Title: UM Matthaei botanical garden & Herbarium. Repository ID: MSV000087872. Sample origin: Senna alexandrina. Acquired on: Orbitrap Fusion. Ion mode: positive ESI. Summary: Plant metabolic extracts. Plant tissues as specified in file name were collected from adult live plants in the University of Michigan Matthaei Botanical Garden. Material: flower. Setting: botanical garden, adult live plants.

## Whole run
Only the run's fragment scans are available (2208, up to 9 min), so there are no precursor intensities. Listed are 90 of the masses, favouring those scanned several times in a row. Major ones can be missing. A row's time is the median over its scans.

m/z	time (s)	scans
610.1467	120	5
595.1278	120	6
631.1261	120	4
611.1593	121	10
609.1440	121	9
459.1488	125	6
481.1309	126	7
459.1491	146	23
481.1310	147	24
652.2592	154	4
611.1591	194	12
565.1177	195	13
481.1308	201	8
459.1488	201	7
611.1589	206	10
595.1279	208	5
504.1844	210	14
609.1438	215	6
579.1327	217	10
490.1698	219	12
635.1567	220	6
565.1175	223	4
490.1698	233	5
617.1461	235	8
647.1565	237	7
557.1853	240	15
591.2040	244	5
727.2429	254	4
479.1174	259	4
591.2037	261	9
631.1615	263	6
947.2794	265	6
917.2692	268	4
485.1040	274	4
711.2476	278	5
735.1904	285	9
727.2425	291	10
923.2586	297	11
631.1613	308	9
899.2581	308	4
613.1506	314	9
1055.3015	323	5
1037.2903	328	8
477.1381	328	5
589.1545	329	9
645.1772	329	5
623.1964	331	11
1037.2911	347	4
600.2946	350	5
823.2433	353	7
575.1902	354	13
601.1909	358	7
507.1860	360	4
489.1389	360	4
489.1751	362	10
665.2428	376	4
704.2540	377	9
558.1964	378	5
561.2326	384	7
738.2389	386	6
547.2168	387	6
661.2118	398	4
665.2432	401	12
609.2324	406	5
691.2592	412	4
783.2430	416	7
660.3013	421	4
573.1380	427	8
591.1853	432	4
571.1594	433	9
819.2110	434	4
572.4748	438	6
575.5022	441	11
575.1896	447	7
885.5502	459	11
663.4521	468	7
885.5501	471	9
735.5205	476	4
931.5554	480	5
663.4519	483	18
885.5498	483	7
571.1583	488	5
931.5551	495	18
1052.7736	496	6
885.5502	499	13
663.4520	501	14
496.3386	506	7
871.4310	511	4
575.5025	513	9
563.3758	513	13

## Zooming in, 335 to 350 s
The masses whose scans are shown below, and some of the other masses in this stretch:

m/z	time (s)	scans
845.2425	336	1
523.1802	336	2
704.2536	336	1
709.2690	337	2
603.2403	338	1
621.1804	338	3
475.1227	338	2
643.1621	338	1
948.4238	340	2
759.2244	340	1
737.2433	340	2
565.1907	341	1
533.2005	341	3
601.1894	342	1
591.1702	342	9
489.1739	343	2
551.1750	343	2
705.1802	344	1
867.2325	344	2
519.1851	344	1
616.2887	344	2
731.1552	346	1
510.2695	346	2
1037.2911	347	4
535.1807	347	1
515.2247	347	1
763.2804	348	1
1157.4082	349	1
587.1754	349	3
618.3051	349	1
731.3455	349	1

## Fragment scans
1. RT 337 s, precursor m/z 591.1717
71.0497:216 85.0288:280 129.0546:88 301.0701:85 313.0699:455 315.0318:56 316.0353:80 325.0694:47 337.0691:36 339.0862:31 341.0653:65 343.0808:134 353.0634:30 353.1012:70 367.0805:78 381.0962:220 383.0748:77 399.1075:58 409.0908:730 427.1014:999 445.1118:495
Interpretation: C28H31O14+; most likely C28H30O14 as [M+H]+. No structure assigned. Confidence 0.93. Class: Flavonoids.
Chance of each structure for C28H30O14 [M+H]+:
COc1cc(-c2cc(=O)c3c(O)c(C4OC(C)C(O)C(=O)C4OC4OC(C)C(O)C(O)C4O)c(O)cc3o2)ccc1O (in silico) 12%
something else 88%
Peak formulas, by exact mass:
71.0497 C4H7O+
85.0288 C4H5O2+
129.0546 C6H9O3+
301.0701 C16H13O6+
313.0699 C17H13O6+
325.0694 C18H13O6+
341.0653 C18H13O7+
343.0808 C18H15O7+
353.1012 C20H17O6+
367.0805 C20H15O7+
381.0962 C21H17O7+
383.0748 C20H15O8+
399.1075 C21H19O8+
409.0908 C22H17O8+
427.1014 C22H19O9+
445.1118 C22H21O10+

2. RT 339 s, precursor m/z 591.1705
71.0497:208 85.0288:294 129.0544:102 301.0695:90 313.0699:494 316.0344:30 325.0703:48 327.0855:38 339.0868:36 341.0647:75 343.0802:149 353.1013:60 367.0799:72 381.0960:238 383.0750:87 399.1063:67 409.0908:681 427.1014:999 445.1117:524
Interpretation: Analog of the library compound (CC1OC(c2c(O)cc3oc(-c4ccc(O)cc4)cc(=O)c3c2O)C(OC2OC(C)C(O)C(O)C2O)C(O)C1=O); mass difference +30.0106, +CH2O. Ion C28H31O14+, neutral C28H30O14. The link is tentative.
Peak formulas, by exact mass:
71.0497 C4H7O+
85.0288 C4H5O2+
129.0544 C6H9O3+
301.0695 C16H13O6+
313.0699 C17H13O6+
325.0703 C18H13O6+
327.0855 C18H15O6+
339.0868 C19H15O6+
341.0647 C18H13O7+
343.0802 C18H15O7+
353.1013 C20H17O6+
381.0960 C21H17O7+
383.0750 C20H15O8+
399.1063 C21H19O8+
409.0908 C22H17O8+
427.1014 C22H19O9+
445.1117 C22H21O10+

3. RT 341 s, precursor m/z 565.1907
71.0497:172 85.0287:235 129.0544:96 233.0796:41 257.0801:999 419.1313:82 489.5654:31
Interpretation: [M+H]+ of C27H32O13; a weak lead is CC1OC(OCC2OC(Oc3cc(O)c4c(c3)OC(c3ccccc3)CC4=O)C(O)C(O)C2O)C(O)C(O)C1O or something close to it. Confidence 0.52. Class: Flavonoids.
Chance of each structure for C27H32O13 [M+H]+:
CC1OC(OCC2OC(Oc3cc(O)c4c(c3)OC(c3ccccc3)CC4=O)C(O)C(O)C2O)C(O)C(O)C1O 33%
Pinocembrin 7-rhamnosylglucoside, CC1OC(OC2C(Oc3cc(O)c4c(c3)OC(c3ccccc3)CC4=O)OC(CO)C(O)C2O)C(O)C(O)C1O 11%
something else 56%
Peak formulas, by exact mass:
71.0497 C4H7O+
85.0287 C4H5O2+
129.0544 C6H9O3+
257.0801 C15H13O4+

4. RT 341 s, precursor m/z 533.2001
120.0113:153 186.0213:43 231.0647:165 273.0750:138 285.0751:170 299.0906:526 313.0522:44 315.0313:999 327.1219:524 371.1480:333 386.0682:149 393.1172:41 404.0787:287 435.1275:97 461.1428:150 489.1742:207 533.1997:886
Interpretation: Composition C27H33O11+; not identified further. This scan alone may not settle the call. Confidence 0.95.
Peak formulas, by exact mass:
231.0647 C13H11O4+
273.0750 C15H13O5+
285.0751 C16H13O5+
299.0906 C17H15O5+
327.1219 C19H19O5+
371.1480 C21H23O6+
393.1172 C19H21O9+
435.1275 C21H23O10+
461.1428 C23H25O10+
489.1742 C25H29O10+
533.1997 C27H33O11+ (precursor)

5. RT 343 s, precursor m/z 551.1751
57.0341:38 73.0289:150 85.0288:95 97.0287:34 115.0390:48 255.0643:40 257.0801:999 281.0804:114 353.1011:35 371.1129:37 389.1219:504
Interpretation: C26H31O13+; most likely C26H30O13 as [M+H]+. No structure assigned. Confidence 0.97. Class: Flavonoids.
Chance of each structure for C26H30O13 [M+H]+:
O=C1CC(c2ccccc2)Oc2cc(OC3OC(COC4OCC(O)C(O)C4O)C(O)C(O)C3O)cc(O)c21 (in silico) 13%
O=C1CC(c2ccccc2)Oc2cc(OC3OC(CO)C(O)C(O)C3OC3OCC(O)C(O)C3O)cc(O)c21 6%
something else 81%
Peak formulas, by exact mass:
73.0289 C3H5O2+
85.0288 C4H5O2+
115.0390 C5H7O3+
255.0643 C15H11O4+
257.0801 C15H13O4+
281.0804 C17H13O4+
389.1219 C20H21O8+

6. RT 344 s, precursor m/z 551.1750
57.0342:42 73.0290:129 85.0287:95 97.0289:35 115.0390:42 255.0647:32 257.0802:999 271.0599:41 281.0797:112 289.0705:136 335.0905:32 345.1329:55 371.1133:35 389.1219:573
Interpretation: C26H31O13+; most likely C26H30O13 as [M+H]+. No structure assigned. Confidence 0.95. Class: Flavonoids.
Chance of each structure for C26H30O13 [M+H]+:
O=C1CC(c2ccccc2)Oc2cc(OC3OC(COC4OCC(O)C(O)C4O)C(O)C(O)C3O)cc(O)c21 (in silico) 13%
O=C1CC(c2ccccc2)Oc2cc(OC3OC(CO)C(O)C(O)C3OC3OCC(O)C(O)C3O)cc(O)c21 6%
something else 81%
Peak formulas, by exact mass:
57.0342 C3H5O+
73.0290 C3H5O2+
85.0287 C4H5O2+
115.0390 C5H7O3+
257.0802 C15H13O4+
271.0599 C15H11O5+
281.0797 C17H13O4+
289.0705 C15H13O6+
345.1329 C19H21O6+
389.1219 C20H21O8+

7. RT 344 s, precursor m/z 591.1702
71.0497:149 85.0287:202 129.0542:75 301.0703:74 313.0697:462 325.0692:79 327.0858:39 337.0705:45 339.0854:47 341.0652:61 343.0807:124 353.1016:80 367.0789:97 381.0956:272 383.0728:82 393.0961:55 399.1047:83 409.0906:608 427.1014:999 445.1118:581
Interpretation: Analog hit: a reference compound | CC1OC(c2c(O)cc3oc(-c4ccc(O)cc4)cc(=O)c3c2O)C(OC2OC(C)C(O)C(O)C2O)C(O)C1=O | [M+H]+ | delta +30.0106 | +CH2O. So [M+H]+ of C28H30O14. The link is tentative.
Peak formulas, by exact mass:
71.0497 C4H7O+
85.0287 C4H5O2+
129.0542 C6H9O3+
301.0703 C16H13O6+
313.0697 C17H13O6+
327.0858 C18H15O6+
337.0705 C19H13O6+
339.0854 C19H15O6+
341.0652 C18H13O7+
343.0807 C18H15O7+
353.1016 C20H17O6+
381.0956 C21H17O7+
409.0906 C22H17O8+
427.1014 C22H19O9+
445.1118 C22H21O10+

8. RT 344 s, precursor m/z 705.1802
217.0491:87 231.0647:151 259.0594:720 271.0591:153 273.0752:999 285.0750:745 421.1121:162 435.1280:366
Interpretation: Ranked ion formulas (unconfirmed): C28H37N2O17S+ 0.20. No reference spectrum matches.

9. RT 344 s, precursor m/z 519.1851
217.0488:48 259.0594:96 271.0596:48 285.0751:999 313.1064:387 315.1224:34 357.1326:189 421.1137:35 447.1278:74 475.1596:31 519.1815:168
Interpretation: Ion formula probably C26H31O11+. Confidence 0.76.
Peak formulas, by exact mass:
217.0488 C12H9O4+
259.0594 C14H11O5+
271.0596 C15H11O5+
285.0751 C16H13O5+
313.1064 C18H17O5+
357.1326 C20H21O6+
447.1278 C22H23O10+
519.1815 C26H31O11+ (precursor)

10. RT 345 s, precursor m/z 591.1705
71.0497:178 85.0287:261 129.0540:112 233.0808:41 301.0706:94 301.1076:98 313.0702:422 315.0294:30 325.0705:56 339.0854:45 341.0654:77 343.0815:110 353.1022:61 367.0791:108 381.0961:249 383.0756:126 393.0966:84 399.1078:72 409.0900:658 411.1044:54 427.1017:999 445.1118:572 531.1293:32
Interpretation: C28H31O14+; most likely C28H30O14 as [M+H]+. No structure assigned. Confidence 0.92. Class: Flavonoids.
Chance of each structure for C28H30O14 [M+H]+:
COc1cc(-c2cc(=O)c3c(O)c(C4OC(C)C(O)C(=O)C4OC4OC(C)C(O)C(O)C4O)c(O)cc3o2)ccc1O (in silico) 12%
something else 88%
Peak formulas, by exact mass:
71.0497 C4H7O+
85.0287 C4H5O2+
129.0540 C6H9O3+
233.0808 C13H13O4+
301.0706 C16H13O6+
301.1076 C17H17O5+
313.0702 C17H13O6+
325.0705 C18H13O6+
339.0854 C19H15O6+
341.0654 C18H13O7+
343.0815 C18H15O7+
353.1022 C20H17O6+
381.0961 C21H17O7+
383.0756 C20H15O8+
393.0966 C22H17O7+
399.1078 C21H19O8+
427.1017 C22H19O9+
445.1118 C22H21O10+

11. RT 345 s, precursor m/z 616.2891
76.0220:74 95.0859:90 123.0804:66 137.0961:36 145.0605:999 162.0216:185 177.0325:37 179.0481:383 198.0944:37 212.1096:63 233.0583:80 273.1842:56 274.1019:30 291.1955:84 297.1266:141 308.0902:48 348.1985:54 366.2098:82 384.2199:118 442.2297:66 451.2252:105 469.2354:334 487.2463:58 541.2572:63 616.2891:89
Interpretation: Small ions: 145.0605 C5H9N2O3+, 95.0859 C7H11+. No formula scored well. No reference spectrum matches.

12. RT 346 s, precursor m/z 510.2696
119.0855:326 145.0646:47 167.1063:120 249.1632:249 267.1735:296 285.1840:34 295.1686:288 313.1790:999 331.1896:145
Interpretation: C26H40NO9+; most likely C26H36O9 as [M+NH4]+. No structure assigned. Confidence 0.98.
Peak formulas, by exact mass:
119.0855 C9H11+
145.0646 C10H9O+
167.1063 C10H15O2+
249.1632 C19H21+
267.1735 C19H23O+
313.1790 C20H25O3+
331.1896 C20H27O4+

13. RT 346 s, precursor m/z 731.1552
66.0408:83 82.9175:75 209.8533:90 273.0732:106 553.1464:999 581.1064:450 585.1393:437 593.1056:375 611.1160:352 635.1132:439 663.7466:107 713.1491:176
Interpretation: Ranked ion formulas (unconfirmed): C32H31N2O18+ 0.23. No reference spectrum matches.

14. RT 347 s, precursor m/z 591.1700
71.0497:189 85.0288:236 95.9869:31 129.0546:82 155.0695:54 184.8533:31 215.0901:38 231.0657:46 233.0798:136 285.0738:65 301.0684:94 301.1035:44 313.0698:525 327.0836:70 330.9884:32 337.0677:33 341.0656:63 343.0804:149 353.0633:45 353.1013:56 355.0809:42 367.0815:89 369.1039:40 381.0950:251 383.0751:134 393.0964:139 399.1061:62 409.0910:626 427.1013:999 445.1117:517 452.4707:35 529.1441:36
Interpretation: C28H31O14+; most likely C28H30O14 as [M+H]+. No structure assigned. Confidence 0.91. Class: Flavonoids.
Chance of each structure for C28H30O14 [M+H]+:
COc1cc(-c2cc(=O)c3c(O)c(C4OC(C)C(O)C(=O)C4OC4OC(C)C(O)C(O)C4O)c(O)cc3o2)ccc1O (in silico) 12%
something else 88%
Peak formulas, by exact mass:
71.0497 C4H7O+
85.0288 C4H5O2+
129.0546 C6H9O3+
155.0695 C8H11O3+
231.0657 C13H11O4+
313.0698 C17H13O6+
341.0656 C18H13O7+
343.0804 C18H15O7+
353.1013 C20H17O6+
355.0809 C19H15O7+
367.0815 C20H15O7+
383.0751 C20H15O8+
393.0964 C22H17O7+
399.1061 C21H19O8+
409.0910 C22H17O8+
427.1013 C22H19O9+
445.1117 C22H21O10+

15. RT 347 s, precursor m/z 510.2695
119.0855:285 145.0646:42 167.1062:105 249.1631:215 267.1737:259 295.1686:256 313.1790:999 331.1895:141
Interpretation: C26H40NO9+; most likely C26H36O9 as [M+NH4]+. No structure assigned. Confidence 0.98.
Peak formulas, by exact mass:
119.0855 C9H11+
145.0646 C10H9O+
167.1062 C10H15O2+
249.1631 C19H21+
267.1737 C19H23O+
313.1790 C20H25O3+
331.1895 C20H27O4+

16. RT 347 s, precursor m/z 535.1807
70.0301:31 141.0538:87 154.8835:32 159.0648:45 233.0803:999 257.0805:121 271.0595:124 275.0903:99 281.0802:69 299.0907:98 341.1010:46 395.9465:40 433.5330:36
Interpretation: Formula only (level 4): ion C26H31O12+; adduct uncertain.
Peak formulas, by exact mass:
159.0648 C7H11O4+
233.0803 C13H13O4+
257.0805 C15H13O4+
271.0595 C15H11O5+
275.0903 C15H15O5+
281.0802 C17H13O4+
299.0907 C17H15O5+
341.1010 C19H17O6+

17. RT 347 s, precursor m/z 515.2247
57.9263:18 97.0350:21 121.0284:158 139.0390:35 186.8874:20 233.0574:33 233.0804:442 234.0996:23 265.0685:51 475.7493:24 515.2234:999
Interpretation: Appears at about the same time as scan 12, and together they fit one molecule, C26H36O9, as [M+NH4]+ there and [M+Na]+ here. So this ion is probably C26H36NaO9+.
Peak formulas, by exact mass:
121.0284 C7H5O2+
139.0390 C7H7O3+
233.0574 C14H10NaO2+
233.0804 C13H13O4+
265.0685 C11H14NaO6+
515.2234 C26H36NaO9+ (precursor)

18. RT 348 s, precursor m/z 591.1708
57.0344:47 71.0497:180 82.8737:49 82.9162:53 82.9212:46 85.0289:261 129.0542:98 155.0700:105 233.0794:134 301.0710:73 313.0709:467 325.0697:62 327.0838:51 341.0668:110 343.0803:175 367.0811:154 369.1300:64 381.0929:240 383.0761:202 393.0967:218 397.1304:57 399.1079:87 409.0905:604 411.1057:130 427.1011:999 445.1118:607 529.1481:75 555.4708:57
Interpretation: C28H31O14+; most likely C28H30O14 as [M+H]+. No structure assigned. Confidence 0.90. Class: Flavonoids.
Chance of each structure for C28H30O14 [M+H]+:
COc1cc(-c2cc(=O)c3c(O)c(C4OC(C)C(O)C(=O)C4OC4OC(C)C(O)C(O)C4O)c(O)cc3o2)ccc1O (in silico) 12%
something else 88%
Peak formulas, by exact mass:
57.0344 C3H5O+
71.0497 C4H7O+
85.0289 C4H5O2+
129.0542 C6H9O3+
155.0700 C8H11O3+
301.0710 C16H13O6+
313.0709 C17H13O6+
325.0697 C18H13O6+
341.0668 C18H13O7+
343.0803 C18H15O7+
367.0811 C20H15O7+
383.0761 C20H15O8+
393.0967 C22H17O7+
397.1304 C22H21O7+
399.1079 C21H19O8+
409.0905 C22H17O8+
411.1057 C22H19O8+
427.1011 C22H19O9+
445.1118 C22H21O10+

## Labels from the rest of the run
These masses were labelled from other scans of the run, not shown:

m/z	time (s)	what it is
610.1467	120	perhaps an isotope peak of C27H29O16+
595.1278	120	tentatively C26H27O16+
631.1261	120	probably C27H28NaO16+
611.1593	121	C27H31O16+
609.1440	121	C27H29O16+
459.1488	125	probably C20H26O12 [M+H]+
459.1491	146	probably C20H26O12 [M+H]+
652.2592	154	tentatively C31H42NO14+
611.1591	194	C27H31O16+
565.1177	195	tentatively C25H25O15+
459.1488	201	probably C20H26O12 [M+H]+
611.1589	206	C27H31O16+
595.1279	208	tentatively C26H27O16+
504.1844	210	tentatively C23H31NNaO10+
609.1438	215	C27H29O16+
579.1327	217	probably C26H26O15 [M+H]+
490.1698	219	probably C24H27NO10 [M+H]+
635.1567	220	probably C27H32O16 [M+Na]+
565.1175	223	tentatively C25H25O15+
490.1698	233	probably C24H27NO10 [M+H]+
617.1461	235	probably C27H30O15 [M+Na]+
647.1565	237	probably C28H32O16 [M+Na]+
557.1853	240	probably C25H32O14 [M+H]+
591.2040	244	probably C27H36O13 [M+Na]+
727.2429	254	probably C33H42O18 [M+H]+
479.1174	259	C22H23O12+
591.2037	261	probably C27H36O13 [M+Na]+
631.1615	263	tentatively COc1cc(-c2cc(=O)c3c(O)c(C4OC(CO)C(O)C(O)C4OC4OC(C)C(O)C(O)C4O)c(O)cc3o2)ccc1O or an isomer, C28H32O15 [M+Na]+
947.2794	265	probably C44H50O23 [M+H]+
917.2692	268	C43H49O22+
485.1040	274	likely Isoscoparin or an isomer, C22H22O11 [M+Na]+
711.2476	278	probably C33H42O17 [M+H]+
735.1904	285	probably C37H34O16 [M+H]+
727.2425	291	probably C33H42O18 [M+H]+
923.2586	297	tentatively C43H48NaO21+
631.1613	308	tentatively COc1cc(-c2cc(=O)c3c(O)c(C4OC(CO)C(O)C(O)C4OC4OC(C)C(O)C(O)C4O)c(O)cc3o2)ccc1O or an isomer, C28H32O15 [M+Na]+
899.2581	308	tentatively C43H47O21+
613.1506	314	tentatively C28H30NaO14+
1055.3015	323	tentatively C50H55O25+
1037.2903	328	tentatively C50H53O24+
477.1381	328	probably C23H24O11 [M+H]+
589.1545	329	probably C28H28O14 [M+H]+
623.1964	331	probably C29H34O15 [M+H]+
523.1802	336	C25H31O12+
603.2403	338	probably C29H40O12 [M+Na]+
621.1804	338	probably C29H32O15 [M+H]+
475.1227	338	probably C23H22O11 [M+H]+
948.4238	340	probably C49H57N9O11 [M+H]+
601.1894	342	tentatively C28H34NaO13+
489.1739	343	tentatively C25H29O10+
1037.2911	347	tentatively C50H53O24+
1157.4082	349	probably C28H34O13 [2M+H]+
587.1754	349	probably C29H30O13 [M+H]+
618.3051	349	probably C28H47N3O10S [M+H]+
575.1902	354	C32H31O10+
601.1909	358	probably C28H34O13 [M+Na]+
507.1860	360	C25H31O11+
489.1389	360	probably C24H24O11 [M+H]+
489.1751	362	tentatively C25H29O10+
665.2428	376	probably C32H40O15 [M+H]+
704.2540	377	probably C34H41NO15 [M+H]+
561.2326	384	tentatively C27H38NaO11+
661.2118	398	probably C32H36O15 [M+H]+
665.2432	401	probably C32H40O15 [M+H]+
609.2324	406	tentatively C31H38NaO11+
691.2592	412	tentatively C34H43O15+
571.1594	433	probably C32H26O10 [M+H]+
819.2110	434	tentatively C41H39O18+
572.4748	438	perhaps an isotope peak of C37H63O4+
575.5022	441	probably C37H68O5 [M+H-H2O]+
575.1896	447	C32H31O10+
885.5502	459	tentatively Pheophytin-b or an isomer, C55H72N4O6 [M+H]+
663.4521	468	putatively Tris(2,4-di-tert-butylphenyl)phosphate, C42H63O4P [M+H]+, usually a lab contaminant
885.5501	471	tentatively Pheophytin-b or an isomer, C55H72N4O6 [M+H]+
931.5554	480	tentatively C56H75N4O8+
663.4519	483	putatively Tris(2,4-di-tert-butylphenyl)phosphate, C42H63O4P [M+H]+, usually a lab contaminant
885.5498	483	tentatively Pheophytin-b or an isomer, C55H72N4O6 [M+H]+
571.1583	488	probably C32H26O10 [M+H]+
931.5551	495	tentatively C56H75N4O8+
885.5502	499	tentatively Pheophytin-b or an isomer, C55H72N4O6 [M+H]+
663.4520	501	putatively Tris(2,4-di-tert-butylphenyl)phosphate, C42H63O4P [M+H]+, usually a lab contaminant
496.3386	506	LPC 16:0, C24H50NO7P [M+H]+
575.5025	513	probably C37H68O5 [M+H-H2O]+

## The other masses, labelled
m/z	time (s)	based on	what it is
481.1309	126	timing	probably [M+Na]+ of the molecule that gives 459.1488 (C20H26O12)
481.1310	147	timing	probably [M+Na]+ of the molecule that gives 459.1491 (C20H26O12)
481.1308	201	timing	probably [M+Na]+ of the molecule that gives 459.1488 (C20H26O12)
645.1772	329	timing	probably [M+Na]+ of the molecule that gives 623.1964 (C29H34O15)
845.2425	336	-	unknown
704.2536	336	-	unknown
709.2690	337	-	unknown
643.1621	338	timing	probably [M+Na]+ of the molecule that gives 621.1804 (C29H32O15)
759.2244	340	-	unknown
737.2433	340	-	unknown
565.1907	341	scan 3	tentatively CC1OC(OCC2OC(Oc3cc(O)c4c(c3)OC(c3ccccc3)CC4=O)C(O)C(O)C2O)C(O)C(O)C1O or an isomer, C27H32O13 [M+H]+
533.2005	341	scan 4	probably C27H33O11+
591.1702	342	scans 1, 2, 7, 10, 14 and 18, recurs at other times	probably C28H30O14 [M+H]+ (perhaps background, or a peak's tail)
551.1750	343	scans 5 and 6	probably C26H30O13 [M+H]+
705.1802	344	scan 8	unknown
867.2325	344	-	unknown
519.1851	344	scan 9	tentatively C26H31O11+
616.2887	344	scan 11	unknown
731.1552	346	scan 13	unknown
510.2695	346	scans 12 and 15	probably C26H36O9 [M+NH4]+
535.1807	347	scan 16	C26H31O12+
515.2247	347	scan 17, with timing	probably [M+Na]+ of the molecule that gives 510.2695 (C26H36O9)
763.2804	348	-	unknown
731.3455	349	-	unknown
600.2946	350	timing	probably [M+H-H2O]+ of the molecule that gives 618.3051 (C28H47N3O10S)
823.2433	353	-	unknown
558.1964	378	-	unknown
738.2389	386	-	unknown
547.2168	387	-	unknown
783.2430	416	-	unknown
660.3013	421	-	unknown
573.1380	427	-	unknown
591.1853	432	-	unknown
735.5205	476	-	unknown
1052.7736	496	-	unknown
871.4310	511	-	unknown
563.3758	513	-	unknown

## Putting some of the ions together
- At 125 s, 2 masses probably come from one molecule, C20H26O12: 459.1488 [M+H]+ and 481.1309 [M+Na]+.
- At 146 s, 2 masses probably come from one molecule, C20H26O12: 459.1491 [M+H]+ and 481.1310 [M+Na]+.
- At 201 s, 2 masses probably come from one molecule, C20H26O12: 459.1488 [M+H]+ and 481.1308 [M+Na]+.
- At 331 s, 2 masses probably come from one molecule, C29H34O15: 623.1964 [M+H]+ and 645.1772 [M+Na]+.
- At 338 s, 2 masses probably come from one molecule, C29H32O15: 621.1804 [M+H]+ and 643.1621 [M+Na]+.
- At 346 s, 2 masses probably come from one molecule, C26H36O9: 510.2695 [M+NH4]+ and 515.2247 [M+Na]+.
- At 349 s, 2 masses probably come from one molecule, C28H47N3O10S: 618.3051 [M+H]+ and 600.2946 [M+H-H2O]+.